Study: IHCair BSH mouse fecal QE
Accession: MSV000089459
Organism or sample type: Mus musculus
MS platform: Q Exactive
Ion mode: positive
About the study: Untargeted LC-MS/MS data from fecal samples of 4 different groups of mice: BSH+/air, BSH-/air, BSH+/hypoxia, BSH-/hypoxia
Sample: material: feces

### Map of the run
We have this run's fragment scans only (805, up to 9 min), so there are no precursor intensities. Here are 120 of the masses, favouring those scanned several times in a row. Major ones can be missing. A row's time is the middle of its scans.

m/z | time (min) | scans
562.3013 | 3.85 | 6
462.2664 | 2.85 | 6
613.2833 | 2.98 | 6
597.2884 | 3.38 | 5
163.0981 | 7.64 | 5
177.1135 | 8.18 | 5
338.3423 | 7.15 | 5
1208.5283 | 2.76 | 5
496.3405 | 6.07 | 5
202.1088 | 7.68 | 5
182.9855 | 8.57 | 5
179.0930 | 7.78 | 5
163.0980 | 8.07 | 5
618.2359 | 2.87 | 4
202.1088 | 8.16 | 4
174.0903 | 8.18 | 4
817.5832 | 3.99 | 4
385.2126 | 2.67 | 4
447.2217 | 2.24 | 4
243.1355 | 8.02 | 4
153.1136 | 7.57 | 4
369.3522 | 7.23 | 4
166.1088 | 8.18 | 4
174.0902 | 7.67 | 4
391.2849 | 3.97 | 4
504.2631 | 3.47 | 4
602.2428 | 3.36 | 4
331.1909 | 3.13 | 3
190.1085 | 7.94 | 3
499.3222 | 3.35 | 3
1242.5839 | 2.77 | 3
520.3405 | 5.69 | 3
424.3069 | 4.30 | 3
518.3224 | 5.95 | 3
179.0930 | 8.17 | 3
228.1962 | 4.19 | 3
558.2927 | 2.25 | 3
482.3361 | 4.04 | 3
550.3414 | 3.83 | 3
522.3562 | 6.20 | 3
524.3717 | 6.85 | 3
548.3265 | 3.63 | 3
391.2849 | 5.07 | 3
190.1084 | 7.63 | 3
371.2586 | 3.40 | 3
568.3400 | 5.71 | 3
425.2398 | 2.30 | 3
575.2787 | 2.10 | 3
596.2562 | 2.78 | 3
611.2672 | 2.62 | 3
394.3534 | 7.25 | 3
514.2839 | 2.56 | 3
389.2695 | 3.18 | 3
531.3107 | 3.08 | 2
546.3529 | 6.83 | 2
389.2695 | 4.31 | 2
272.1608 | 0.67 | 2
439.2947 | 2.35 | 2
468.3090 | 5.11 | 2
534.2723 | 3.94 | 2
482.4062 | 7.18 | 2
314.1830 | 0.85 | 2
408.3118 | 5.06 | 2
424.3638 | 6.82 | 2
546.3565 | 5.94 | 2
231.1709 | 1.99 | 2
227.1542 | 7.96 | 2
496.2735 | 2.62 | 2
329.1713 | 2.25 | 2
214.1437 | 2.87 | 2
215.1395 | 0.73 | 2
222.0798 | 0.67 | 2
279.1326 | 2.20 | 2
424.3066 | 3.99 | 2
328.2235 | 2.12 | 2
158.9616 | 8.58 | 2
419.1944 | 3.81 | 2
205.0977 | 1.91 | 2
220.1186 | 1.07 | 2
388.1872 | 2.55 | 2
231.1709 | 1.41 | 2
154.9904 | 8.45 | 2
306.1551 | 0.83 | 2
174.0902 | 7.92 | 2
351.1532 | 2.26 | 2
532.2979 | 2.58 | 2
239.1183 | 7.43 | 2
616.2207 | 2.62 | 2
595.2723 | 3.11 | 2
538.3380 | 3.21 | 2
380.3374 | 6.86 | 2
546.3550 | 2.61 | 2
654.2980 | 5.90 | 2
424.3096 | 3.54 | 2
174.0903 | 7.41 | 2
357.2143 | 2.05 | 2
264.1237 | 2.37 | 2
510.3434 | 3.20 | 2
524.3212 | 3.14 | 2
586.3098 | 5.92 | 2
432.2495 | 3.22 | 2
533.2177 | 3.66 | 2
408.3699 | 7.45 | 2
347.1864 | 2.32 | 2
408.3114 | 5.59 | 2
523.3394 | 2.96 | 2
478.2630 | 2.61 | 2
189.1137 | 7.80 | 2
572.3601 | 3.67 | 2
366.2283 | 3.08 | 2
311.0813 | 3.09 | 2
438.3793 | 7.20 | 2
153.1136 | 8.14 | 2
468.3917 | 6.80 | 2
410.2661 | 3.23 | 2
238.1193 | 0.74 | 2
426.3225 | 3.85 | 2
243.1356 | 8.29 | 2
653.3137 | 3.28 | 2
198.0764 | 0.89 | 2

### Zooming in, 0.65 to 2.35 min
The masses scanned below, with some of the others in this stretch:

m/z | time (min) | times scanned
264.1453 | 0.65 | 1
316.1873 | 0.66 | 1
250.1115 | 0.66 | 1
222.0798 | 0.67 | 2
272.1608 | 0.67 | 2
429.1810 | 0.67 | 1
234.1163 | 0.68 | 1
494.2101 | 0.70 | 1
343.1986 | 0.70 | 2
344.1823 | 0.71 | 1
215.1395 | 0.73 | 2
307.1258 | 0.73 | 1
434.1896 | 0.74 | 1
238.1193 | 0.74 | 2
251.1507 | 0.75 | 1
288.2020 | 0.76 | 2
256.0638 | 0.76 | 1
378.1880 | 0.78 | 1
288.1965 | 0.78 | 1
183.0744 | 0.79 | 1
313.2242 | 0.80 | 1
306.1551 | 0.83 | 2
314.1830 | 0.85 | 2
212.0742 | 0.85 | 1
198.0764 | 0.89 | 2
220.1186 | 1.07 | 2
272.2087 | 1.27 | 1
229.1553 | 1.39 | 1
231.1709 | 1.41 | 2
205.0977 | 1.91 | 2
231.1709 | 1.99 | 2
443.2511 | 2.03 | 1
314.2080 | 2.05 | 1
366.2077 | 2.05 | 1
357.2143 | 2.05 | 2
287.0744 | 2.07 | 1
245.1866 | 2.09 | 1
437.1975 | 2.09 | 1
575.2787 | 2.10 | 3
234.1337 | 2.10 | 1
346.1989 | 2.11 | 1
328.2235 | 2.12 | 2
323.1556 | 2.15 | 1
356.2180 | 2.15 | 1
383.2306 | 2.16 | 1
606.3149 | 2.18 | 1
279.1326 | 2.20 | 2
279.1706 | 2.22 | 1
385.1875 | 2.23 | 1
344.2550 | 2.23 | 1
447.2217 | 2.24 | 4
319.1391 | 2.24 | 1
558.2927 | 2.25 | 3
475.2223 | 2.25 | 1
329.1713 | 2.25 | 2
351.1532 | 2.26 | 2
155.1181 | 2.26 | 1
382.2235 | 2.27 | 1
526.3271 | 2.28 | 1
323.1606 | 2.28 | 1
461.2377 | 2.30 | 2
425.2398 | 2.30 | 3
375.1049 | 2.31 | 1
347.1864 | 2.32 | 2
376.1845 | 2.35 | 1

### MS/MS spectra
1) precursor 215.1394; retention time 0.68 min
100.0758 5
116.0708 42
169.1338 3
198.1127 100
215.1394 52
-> Composition C10H19N2O3+; not identified further. Likely class: Carboxylic acids and derivatives. Possibly formed in the source.
Fragment ions:
  215.1394 precursor
  198.1127 C10H16NO3+ (loss of NH3)
  116.0708 C5H10NO2+ (loss of C5H9NO)
  100.0758 C5H10NO+ (loss of C5H9NO2)

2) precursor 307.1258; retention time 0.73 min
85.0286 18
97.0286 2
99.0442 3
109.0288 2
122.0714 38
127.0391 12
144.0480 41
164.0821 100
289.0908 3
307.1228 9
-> By mass alone: 127.0391 C6H7O3+, 85.0286 C4H5O2+.

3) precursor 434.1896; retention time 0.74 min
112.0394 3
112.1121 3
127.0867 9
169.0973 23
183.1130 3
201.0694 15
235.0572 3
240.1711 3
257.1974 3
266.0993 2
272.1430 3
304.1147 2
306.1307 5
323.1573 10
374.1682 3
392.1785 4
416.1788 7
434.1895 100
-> Ion C17H32N5O4S2+, likely [M+H]+ of C17H31N5O4S2; structure open. Likely class: Carboxylic acids and derivatives.
Fragment ions:
  434.1895 precursor
  416.1788 C17H30N5O3S2+ (loss of H2O)
  392.1785 C15H30N5O3S2+ (loss of C2H2O)
  374.1682 C15H28N5O2S2+ (loss of C2H4O2)
  323.1573 C12H27N4O2S2+ (loss of C5H5NO2)
  306.1307 C12H24N3O2S2+ (loss of C5H8N2O2)
  304.1147 C12H22N3O2S2+ (loss of C5H10N2O2)
  272.1430 C12H22N3O2S+ (loss of C5H10N2O2S)
  266.0993 C9H20N3O2S2+ (loss of C8H12N2O2)
  257.1974 C12H25N4O2+ (loss of C5H7NO2S2)
  240.1711 C12H22N3O2+ (loss of C5H10N2O2S2)
  183.1130 C9H15N2O2+
  169.0973 C8H13N2O2+
  127.0867 C6H11N2O+
  112.1121 C7H14N+
  112.0394 C5H6NO2+

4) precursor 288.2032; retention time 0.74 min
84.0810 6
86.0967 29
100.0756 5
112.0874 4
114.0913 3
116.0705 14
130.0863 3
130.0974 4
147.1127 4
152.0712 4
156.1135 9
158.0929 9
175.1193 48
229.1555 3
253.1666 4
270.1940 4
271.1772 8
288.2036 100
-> Tentative: isoleucylarginine (C12H25N5O3, [M+H]+), CCC(C)C(N)C(=O)NC(CCCN=C(N)N)C(=O)O, or a close isomer.
Fragment ions:
  288.2036 precursor
  271.1772 C12H23N4O3+ (loss of NH3)
  253.1666 C12H21N4O2+ (loss of H2O + NH3)
  229.1555 C11H21N2O3+ (loss of CH5N3)
  175.1193 C6H15N4O2+ (loss of C6H11NO)
  158.0929 C6H12N3O2+ (loss of C6H14N2O)
  156.1135 C7H14N3O+ (loss of C5H12N2O2)
  147.1127 C6H15N2O2+ (loss of C6H11N3O)
  130.0974 C5H12N3O+ (loss of C7H14N2O2)
  130.0863 C6H12NO2+ (loss of C6H14N4O)
  116.0705 C5H10NO2+ (loss of C7H16N4O)
  112.0874 C5H10N3+ (loss of C7H16N2O3)
  86.0967 C5H12N+
  84.0810 C5H10N+

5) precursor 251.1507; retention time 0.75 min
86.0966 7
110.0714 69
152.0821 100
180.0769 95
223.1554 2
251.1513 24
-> Ion C12H19N4O2+, likely [M+H]+ of C12H18N4O2; structure open.
Fragment ions:
  251.1513 precursor
  180.0769 C8H10N3O2+ (loss of C4H9N)
  152.0821 C7H10N3O+ (loss of C5H9NO)
  110.0714 C5H8N3+ (loss of C7H11NO2)
  86.0966 C5H12N+ (loss of C7H7N3O2)
Ranked candidates:
  CC(=O)NC(Cc1cnc[nH]1)C(=O)N1CCCC1 as [M+H]+ (in silico): 0.14
  CC(C)C(N)CC(=O)NC(Cc1cnc[nH]1)C(=O)O as [M+H-H2O]+: 0.04
  2-(3-aminohexanoylamino)-3-(1H-imidazol-5-yl)propanoic acid, CCCC(N)CC(=O)NC(Cc1cnc[nH]1)C(=O)O as [M+H-H2O]+: 0.04
  not listed: 0.78

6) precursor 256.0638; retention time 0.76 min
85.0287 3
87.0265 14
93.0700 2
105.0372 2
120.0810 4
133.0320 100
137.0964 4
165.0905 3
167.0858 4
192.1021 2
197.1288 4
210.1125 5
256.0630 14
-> Tentative formulas, best first: C11H14NO4S+ 0.75. The first would be C11H13NO4S as [M+H]+. If C11H14NO4S+: fragments: 133.0320 C5H9O2S+, 87.0265 C4H7S+.

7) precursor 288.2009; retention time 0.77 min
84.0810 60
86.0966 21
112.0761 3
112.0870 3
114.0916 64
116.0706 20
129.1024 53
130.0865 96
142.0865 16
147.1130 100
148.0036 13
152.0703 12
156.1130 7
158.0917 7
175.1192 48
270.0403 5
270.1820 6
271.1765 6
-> By mass alone: 156.1130 C7H14N3O+, 147.1130 C6H15N2O2+, 142.0865 C7H12NO2+, 130.0865 C6H12NO2+, 116.0706 C5H10NO2+, 114.0916 C6H12NO+, 86.0966 C5H12N+, 84.0810 C5H10N+. Possible markers: 86.0966 (leucine or isoleucine immonium), 84.0810 (lysine or pipecolate immonium).

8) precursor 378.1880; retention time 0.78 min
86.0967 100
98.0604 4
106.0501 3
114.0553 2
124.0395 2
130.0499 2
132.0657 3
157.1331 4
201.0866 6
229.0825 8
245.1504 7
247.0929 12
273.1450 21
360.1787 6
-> Ion C15H28N3O8+, likely [M+H]+ of C15H27N3O8; structure open.
Fragment ions:
  273.1450 C12H21N2O5+ (loss of C3H7NO3)
  247.0929 C9H15N2O6+ (loss of C6H13NO2)
  245.1504 C11H21N2O4+ (loss of C4H7NO4)
  229.0825 C9H13N2O5+ (loss of C6H15NO3)
  201.0866 C8H13N2O4+ (loss of C7H15NO4)
  157.1331 C8H17N2O+
  98.0604 C5H8NO+
  86.0967 C5H12N+

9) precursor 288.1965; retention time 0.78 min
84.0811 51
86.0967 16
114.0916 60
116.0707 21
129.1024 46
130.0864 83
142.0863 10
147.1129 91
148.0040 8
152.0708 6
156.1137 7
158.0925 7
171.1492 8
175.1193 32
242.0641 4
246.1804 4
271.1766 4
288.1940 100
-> By mass alone: 152.0708 C8H10NO2+, 142.0863 C7H12NO2+, 130.0864 C6H12NO2+, 116.0707 C5H10NO2+, 114.0916 C6H12NO+, 86.0967 C5H12N+, 84.0811 C5H10N+. Possible markers: 86.0967 (leucine or isoleucine immonium), 84.0811 (lysine or pipecolate immonium).

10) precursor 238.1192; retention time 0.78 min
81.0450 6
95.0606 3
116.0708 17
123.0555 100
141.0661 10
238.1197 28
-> Ion C11H16N3O3+, likely [M+H]+ of C11H15N3O3; structure open. Likely class: Carboxylic acids and derivatives.
Fragment ions:
  238.1197 precursor
  141.0661 C6H9N2O2+ (loss of C5H7NO)
  123.0555 C6H7N2O+ (loss of C5H9NO2)
  116.0708 C5H10NO2+ (loss of C6H6N2O)
  81.0450 C4H5N2+ (loss of C7H11NO3)
Ranked candidates for C11H15N3O3 [M+H]+:
  O=C(O)C1CCCN1C(=O)CCc1c[nH]cn1 (in silico): 0.21
  not listed: 0.79

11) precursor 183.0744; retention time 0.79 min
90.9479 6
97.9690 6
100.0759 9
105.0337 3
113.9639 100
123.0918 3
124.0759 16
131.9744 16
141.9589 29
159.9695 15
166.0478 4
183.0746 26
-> By mass alone: 100.0759 C5H10NO+.

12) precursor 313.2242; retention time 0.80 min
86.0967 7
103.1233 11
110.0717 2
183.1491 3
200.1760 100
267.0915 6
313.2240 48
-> Tentative formulas, best first: C15H29N4O3+ 0.70. The first would be C15H28N4O3 as [M+H]+. If C15H29N4O3+: peaks explained: 200.1760 C10H22N3O+, 103.1233 C5H15N2+, 86.0967 C5H12N+.

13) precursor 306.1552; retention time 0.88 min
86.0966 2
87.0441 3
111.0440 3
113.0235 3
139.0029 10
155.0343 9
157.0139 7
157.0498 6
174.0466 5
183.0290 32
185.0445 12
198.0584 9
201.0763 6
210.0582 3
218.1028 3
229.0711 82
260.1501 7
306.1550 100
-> Tentative composition C13H24NO7+.
Fragment ions:
  306.1550 precursor
  260.1501 C12H22NO5+ (loss of CH2O2)
  229.0711 C10H13O6+
  201.0763 C9H13O5+ (loss of C4H11NO2)
  157.0498 C7H9O4+ (loss of C6H15NO3)
  157.0139 C6H5O5+
  155.0343 C7H7O4+
  113.0235 C5H5O3+ (loss of C8H19NO4)

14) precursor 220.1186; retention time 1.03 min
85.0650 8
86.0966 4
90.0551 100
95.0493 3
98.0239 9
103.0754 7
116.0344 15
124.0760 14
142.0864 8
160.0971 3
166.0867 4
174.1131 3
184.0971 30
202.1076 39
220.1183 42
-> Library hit: pantothenic acid; C9H17NO5; [M+H]+; CC(C)(CO)C(O)C(=O)NCCC(=O)O.
Fragment ions:
  220.1183 precursor
  202.1076 C9H16NO4+ (loss of H2O)
  184.0971 C9H14NO3+ (loss of 2 H2O)
  174.1131 C8H16NO3+ (loss of CH2O2)
  166.0867 C9H12NO2+ (loss of 3 H2O)
  160.0971 C7H14NO3+ (piece *CNC(=O)C(O)C(C)(C)CO)
  142.0864 C7H12NO2+ (loss of C2H6O3)
  124.0760 C7H10NO+
  116.0344 C4H6NO3+ (piece *C(=O)NCCC(=O)O)
  103.0754 C5H11O2+ (piece *C(O)C(C)(C)CO)
  98.0239 C4H4NO2+
  95.0493 C6H7O+
  90.0551 C3H8NO2+ (loss of C6H10O3)
  86.0966 C5H12N+ (loss of C4H6O5)
  85.0650 C5H9O+ (loss of C4H9NO4)

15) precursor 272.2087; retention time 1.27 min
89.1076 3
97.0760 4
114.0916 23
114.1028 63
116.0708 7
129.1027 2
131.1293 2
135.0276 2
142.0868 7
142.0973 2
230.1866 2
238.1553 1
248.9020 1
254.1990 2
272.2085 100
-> Ion C12H26N5O2+, likely [M+H]+ of C12H25N5O2; structure open. Likely class: Carboxylic acids and derivatives.
Fragment ions:
  272.2085 precursor
  142.0868 C7H12NO2+ (loss of C5H14N4)
  116.0708 C5H10NO2+ (loss of C7H16N4)
  114.1028 C5H12N3+ (loss of C7H14N2O2)
  114.0916 C6H12NO+ (loss of C6H14N4O)
  97.0760 C5H9N2+ (loss of C7H17N3O2)
  89.1076 C4H13N2+ (loss of C8H13N3O2)
Ranked candidates for C12H25N5O2 [M+H]+:
  CC(=O)NC(C(=O)NCCCCNC(=N)N)C(C)C (in silico): 0.20
  CCC(C)C(NC=O)C(=O)NCCCCNC(=N)N (in silico): 0.03
  not listed: 0.77

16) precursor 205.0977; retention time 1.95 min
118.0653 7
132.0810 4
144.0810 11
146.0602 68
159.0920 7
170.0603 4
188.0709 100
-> [M+H]+, C11H12N2O2, c1(CC(N)C(=O)O)c[nH]c2ccccc12, Tryptophan [level 2] The isomer O=C(O)CNCc1c[nH]c2ccccc12 fits about as well.
Fragment ions:
  188.0709 C11H10NO2+ (loss of NH3)
  170.0603 C11H8NO+ (loss of H2O + NH3)
  159.0920 C10H11N2+ (loss of CH2O2)
  146.0602 C9H8NO+ (loss of C2H5NO)
  144.0810 C10H10N+ (loss of CH3NO2)
  132.0810 C9H10N+ (loss of C2H3NO2)
  118.0653 C8H8N+ (loss of C3H5NO2)

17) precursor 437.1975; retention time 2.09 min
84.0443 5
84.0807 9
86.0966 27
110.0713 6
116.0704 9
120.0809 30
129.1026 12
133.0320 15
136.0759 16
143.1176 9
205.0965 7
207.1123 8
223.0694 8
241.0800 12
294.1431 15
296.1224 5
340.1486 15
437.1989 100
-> By mass alone: 136.0759 C8H10NO+, 129.1026 C6H13N2O+, 120.0809 C8H10N+, 116.0704 C5H10NO2+, 110.0713 C5H8N3+, 86.0966 C5H12N+, 84.0807 C5H10N+, 84.0443 C4H6NO+. Possible markers: 136.0759 (tyrosine immonium), 120.0809 (phenylalanine immonium), 110.0713 (histidine immonium).

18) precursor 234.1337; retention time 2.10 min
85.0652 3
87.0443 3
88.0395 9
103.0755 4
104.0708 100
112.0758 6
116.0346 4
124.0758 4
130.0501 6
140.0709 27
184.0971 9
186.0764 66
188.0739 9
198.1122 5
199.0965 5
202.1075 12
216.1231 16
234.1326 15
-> Ion C10H20NO5+, likely [M+H]+ of C10H19NO5; structure open. Likely class: Carboxylic acids and derivatives.
Fragment ions:
  234.1326 precursor
  216.1231 C10H18NO4+ (loss of H2O)
  202.1075 C9H16NO4+ (loss of CH4O)
  199.0965 C10H15O4+ (loss of H2O + NH3)
  198.1122 C10H16NO3+ (loss of 2 H2O)
  186.0764 C8H12NO4+
  184.0971 C9H14NO3+
  140.0709 C7H10NO2+
  130.0501 C5H8NO3+ (loss of C5H12O2)
  116.0346 C4H6NO3+ (loss of C6H14O2)
  112.0758 C6H10NO+ (loss of C4H10O4)
  104.0708 C4H10NO2+ (loss of C6H10O3)
  88.0395 C3H6NO2+ (loss of C7H14O3)
Ranked candidates for C10H19NO5 [M+H]+:
  Hopantenic acid, CC(C)(CO)C(O)C(=O)NCCCC(=O)O: 0.26
  Methyl pantothenate, COC(=O)CCNC(=O)C(O)C(C)(C)CO: 0.06
  CC(CNC(=O)C(O)C(C)(C)CO)C(=O)O: 0.04
  not listed: 0.64

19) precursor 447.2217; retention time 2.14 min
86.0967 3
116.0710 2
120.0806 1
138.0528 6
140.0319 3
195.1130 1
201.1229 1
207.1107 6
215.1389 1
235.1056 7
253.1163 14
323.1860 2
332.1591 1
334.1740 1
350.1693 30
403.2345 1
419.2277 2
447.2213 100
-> Ion C20H32N4NaO6+, likely [M+Na]+ of C20H32N4O6; structure open. Likely class: Polypeptides.
Fragment ions:
  447.2213 precursor
  419.2277 C19H32N4NaO5+ (loss of CO)
  350.1693 C15H25N3NaO5+ (loss of C5H7NO)
  253.1163 C10H18N2NaO4+ (loss of C10H14N2O2)
  235.1056 C10H16N2NaO3+
  207.1107 C9H16N2NaO2+
  195.1130 C10H15N2O2+
  140.0319 C4H7NNaO3+
  138.0528 C5H9NNaO2+
  116.0710 C5H10NO2+
  86.0967 C5H12N+

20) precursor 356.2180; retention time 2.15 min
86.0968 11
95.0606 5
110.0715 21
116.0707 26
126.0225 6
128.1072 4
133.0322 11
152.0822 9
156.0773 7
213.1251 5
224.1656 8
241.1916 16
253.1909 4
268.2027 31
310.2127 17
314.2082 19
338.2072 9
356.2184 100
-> Ion C17H30N3O5+, likely [M+H]+ of C17H29N3O5; structure open.
Fragment ions:
  356.2184 precursor
  338.2072 C17H28N3O4+ (loss of H2O)
  314.2082 C15H28N3O4+ (loss of C2H2O)
  310.2127 C16H28N3O3+ (loss of CH2O2)
  268.2027 C14H26N3O2+ (loss of C3H4O3)
  253.1909 C14H25N2O2+ (loss of C3H5NO3)
  241.1916 C13H25N2O2+ (loss of C4H5NO3)
  224.1656 C13H22NO2+ (loss of C4H8N2O3)
  156.0773 C6H10N3O2+
  152.0822 C7H10N3O+
  128.1072 C7H14NO+
  116.0707 C5H10NO2+
  110.0715 C5H8N3+
  95.0606 C5H7N2+
  86.0968 C5H12N+
Ranked candidates for C17H29N3O5 [M+H]+:
  N(alpha)-acetyl-N(tele)-(1,4-dihydroxynonan-3-yl)-histidine, CCCCCC(O)C(CCO)n1cnc(CC(NC(C)=O)C(=O)O)c1: 0.43
  not listed: 0.57

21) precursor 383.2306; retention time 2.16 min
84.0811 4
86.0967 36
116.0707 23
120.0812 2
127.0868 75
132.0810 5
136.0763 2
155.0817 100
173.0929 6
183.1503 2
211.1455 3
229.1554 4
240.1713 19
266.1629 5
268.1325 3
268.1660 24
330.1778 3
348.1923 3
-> Ion C18H31N4O5+, likely [M+H]+ of C18H30N4O5; structure open.
Fragment ions:
  268.1660 C13H22N3O3+ (loss of C5H9NO2)
  240.1713 C12H22N3O2+ (loss of C6H9NO3)
  229.1554 C11H21N2O3+ (loss of C7H10N2O2)
  173.0929 C7H13N2O3+
  155.0817 C7H11N2O2+
  132.0810 C9H10N+
  127.0868 C6H11N2O+
  116.0707 C5H10NO2+
  86.0967 C5H12N+
Ranked candidates for C18H30N4O5 [M+H]+:
  CCC(C)C(NC(=O)C1CCCN1C(=O)CN)C(=O)N1CCCC1C(=O)O: 0.18
  CC(C)CC(NC(=O)C1CCCN1C(=O)CN)C(=O)N1CCCC1C(=O)O (in silico): 0.08
  not listed: 0.74

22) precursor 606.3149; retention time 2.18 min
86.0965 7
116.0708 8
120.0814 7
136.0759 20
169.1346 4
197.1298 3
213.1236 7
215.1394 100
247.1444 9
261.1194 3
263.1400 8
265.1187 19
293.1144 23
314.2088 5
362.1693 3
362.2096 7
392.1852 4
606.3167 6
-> Ion C29H44N5O9+, likely [M+H]+ of C29H43N5O9; structure open.
Fragment ions:
  606.3167 precursor
  314.2088 C15H28N3O4+
  293.1144 C14H17N2O5+
  265.1187 C13H17N2O4+
  263.1400 C14H19N2O3+
  247.1444 C14H19N2O2+
  215.1394 C10H19N2O3+
  213.1236 C10H17N2O3+
  169.1346 C9H17N2O+
  136.0759 C8H10NO+
  120.0814 C8H10N+
  116.0708 C5H10NO2+
  86.0965 C5H12N+
Ranked candidates for C29H43N5O9 [M+H]+:
  CC(C)C(NC(=O)C1CCCN1C(=O)C(NC(=O)C(CCC(=O)O)NC(=O)C(N)Cc1ccc(O)cc1)C(C)C)C(=O)O (in silico): 0.17
  not listed: 0.83

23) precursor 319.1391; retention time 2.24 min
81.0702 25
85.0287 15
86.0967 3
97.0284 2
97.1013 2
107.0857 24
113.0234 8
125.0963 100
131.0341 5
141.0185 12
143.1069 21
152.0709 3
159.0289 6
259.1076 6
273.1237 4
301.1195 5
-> Composition C14H23O8+; not identified further.
Fragment ions:
  159.0289 C6H7O5+ (loss of C8H16O3)
  143.1069 C8H15O2+ (loss of C6H8O6)
  141.0185 C6H5O4+ (loss of C8H18O4)
  131.0341 C5H7O4+ (loss of C9H16O4)
  125.0963 C8H13O+ (loss of C6H10O7)
  113.0234 C5H5O3+
  107.0857 C8H11+
  85.0287 C4H5O2+
  81.0702 C6H9+

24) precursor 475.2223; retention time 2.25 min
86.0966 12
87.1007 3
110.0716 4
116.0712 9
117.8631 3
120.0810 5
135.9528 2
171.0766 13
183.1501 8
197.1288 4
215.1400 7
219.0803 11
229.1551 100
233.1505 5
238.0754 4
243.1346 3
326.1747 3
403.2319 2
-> Ion C20H35N4O7S+, likely [M+H]+ of C20H34N4O7S; structure open.
Fragment ions:
  238.0754 C8H16NO5S+
  233.1505 C10H21N2O4+
  229.1551 C11H21N2O3+
  215.1400 C10H19N2O3+
  197.1288 C10H17N2O2+
  183.1501 C10H19N2O+
  171.0766 C7H11N2O3+
  120.0810 C8H10N+
  116.0712 C5H10NO2+
  86.0966 C5H12N+
Ranked candidates for C20H34N4O7S [M+H]+:
  CCC(C)C(NC(=O)C1CCCN1C(=O)C(CCSC)NC(=O)C(N)CC(=O)O)C(=O)O (in silico): 0.09
  CSCCC(NC(=O)C(N)CC(=O)O)C(=O)N1CCCC1C(=O)NC(CC(C)C)C(=O)O (in silico): 0.04
  not listed: 0.87

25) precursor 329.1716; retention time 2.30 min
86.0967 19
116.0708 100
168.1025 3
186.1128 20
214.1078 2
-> Ion C15H25N2O6+, likely [M+H]+ of C15H24N2O6; structure open. Likely class: Carboxylic acids and derivatives.
Fragment ions:
  186.1128 C9H16NO3+ (loss of C6H9NO3)
  116.0708 C5H10NO2+
  86.0967 C5H12N+
Ranked candidates for C15H24N2O6 [M+H]+:
  CCC(C)C(NC(=O)CCC(=O)O)C(=O)N1CCCC1C(=O)O (in silico): 0.16
  CC(C)CC(NC(=O)CC(O)C=O)C(=O)N1CCCC1C(=O)O: 0.05
  not listed: 0.79

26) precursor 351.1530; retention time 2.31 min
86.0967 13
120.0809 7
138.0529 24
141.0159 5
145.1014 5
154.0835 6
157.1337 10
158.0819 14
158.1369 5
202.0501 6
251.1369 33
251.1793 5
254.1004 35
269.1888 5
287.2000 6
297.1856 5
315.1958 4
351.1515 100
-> Appears at about the same time as scan 25, and together they fit one molecule, C15H24N2O6, as [M+H]+ there and [M+Na]+ here. So this ion is probably C15H24N2NaO6+.
Fragment ions:
  351.1515 precursor
  254.1004 C10H17NNaO5+ (loss of C5H7NO)
  251.1369 C11H20N2NaO3+ (loss of C4H4O3)
  158.0819 C7H12NO3+ (loss of C8H12NNaO3)
  157.1337 C8H17N2O+ (loss of C7H7NaO5)
  154.0835 C6H13NNaO2+ (loss of C9H11NO4)
  145.1014 C11H13+
  141.0159 C4H6NaO4+
  138.0529 C5H9NNaO2+
  120.0809 C8H10N+
  86.0967 C5H12N+

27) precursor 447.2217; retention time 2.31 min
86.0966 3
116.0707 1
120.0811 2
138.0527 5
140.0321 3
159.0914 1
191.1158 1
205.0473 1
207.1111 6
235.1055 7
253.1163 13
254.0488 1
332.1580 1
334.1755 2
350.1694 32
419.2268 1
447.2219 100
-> Ion C20H32N4NaO6+, likely [M+Na]+ of C20H32N4O6; structure open. Likely class: Polypeptides.
Fragment ions:
  447.2219 precursor
  419.2268 C19H32N4NaO5+ (loss of CO)
  350.1694 C15H25N3NaO5+ (loss of C5H7NO)
  253.1163 C10H18N2NaO4+ (loss of C10H14N2O2)
  235.1055 C10H16N2NaO3+
  207.1111 C9H16N2NaO2+
  140.0321 C4H7NNaO3+
  138.0527 C5H9NNaO2+
  120.0811 C8H10N+
  86.0966 C5H12N+

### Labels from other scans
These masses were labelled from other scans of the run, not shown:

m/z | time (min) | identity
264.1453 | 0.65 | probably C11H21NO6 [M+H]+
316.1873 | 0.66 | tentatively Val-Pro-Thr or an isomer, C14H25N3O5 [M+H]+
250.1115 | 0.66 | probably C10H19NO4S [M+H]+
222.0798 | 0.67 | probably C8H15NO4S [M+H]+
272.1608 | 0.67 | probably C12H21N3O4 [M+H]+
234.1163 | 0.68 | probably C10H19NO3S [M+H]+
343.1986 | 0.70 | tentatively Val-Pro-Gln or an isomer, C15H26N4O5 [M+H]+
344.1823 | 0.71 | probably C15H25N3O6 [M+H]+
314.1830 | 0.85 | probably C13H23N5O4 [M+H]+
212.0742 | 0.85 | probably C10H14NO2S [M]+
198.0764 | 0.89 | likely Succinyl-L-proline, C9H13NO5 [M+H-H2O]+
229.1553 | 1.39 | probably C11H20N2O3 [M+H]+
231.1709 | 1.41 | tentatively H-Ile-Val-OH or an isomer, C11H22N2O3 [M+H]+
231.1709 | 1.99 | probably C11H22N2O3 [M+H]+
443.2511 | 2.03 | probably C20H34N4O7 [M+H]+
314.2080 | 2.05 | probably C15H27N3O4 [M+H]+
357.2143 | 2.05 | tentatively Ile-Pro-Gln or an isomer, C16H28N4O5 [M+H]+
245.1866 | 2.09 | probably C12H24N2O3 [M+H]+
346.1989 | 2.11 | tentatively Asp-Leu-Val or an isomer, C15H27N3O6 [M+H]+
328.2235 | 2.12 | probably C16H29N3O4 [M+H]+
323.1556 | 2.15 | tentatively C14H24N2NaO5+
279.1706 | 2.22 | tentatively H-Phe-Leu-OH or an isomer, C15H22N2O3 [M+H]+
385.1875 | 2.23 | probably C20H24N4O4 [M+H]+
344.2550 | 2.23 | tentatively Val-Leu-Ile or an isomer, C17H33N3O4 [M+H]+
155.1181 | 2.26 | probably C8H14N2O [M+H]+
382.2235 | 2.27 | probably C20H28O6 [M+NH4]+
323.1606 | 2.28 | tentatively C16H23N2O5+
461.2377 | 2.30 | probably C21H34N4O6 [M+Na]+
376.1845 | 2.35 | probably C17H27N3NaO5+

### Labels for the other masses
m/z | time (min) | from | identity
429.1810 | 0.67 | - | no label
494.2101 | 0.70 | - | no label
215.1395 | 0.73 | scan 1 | C10H19N2O3+
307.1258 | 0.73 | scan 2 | no label
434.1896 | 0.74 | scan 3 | probably C17H31N5O4S2 [M+H]+
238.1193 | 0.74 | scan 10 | probably C11H15N3O3 [M+H]+
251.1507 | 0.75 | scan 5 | probably C12H18N4O2 [M+H]+
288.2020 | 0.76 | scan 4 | tentatively isoleucylarginine or an isomer, C12H25N5O3 [M+H]+
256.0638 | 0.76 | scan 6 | no label
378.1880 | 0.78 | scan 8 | probably C15H27N3O8 [M+H]+
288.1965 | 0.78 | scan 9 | no label
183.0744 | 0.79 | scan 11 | no label
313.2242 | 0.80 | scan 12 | no label
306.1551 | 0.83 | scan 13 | tentatively C13H24NO7+
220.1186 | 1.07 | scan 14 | putatively pantothenic acid, C9H17NO5 [M+H]+
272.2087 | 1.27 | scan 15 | probably C12H25N5O2 [M+H]+
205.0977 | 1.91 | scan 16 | putatively Tryptophan or an isomer, C11H12N2O2 [M+H]+
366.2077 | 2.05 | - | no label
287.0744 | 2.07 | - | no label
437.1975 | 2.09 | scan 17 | no label
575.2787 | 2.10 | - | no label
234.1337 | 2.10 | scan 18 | probably C10H19NO5 [M+H]+
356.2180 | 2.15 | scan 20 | probably C17H29N3O5 [M+H]+
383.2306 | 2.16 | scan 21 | probably C18H30N4O5 [M+H]+
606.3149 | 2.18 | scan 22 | probably C29H43N5O9 [M+H]+
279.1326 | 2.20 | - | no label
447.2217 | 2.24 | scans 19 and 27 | probably C20H32N4O6 [M+Na]+
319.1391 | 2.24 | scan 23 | C14H23O8+
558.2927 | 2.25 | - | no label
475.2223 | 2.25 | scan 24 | probably C20H34N4O7S [M+H]+
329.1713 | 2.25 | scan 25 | probably C15H24N2O6 [M+H]+
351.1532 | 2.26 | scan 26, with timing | probably [M+Na]+ of the molecule that gives 329.1713 (C15H24N2O6)
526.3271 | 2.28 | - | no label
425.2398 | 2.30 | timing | probably [M+H]+ of the molecule that gives 447.2217 (C20H32N4O6)
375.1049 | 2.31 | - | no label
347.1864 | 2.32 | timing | probably [M+H-H2O]+ of the molecule that gives 382.2235 (C20H28O6)

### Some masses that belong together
- At 2.24 min, 2 masses probably come from one molecule, C20H32N4O6: 447.2217 [M+Na]+ and 425.2398 [M+H]+.
- At 2.25 min, 2 masses probably come from one molecule, C15H24N2O6: 329.1713 [M+H]+ and 351.1532 [M+Na]+.
- At 2.27 min, 2 masses probably come from one molecule, C20H28O6: 382.2235 [M+NH4]+ and 347.1864 [M+H-H2O]+.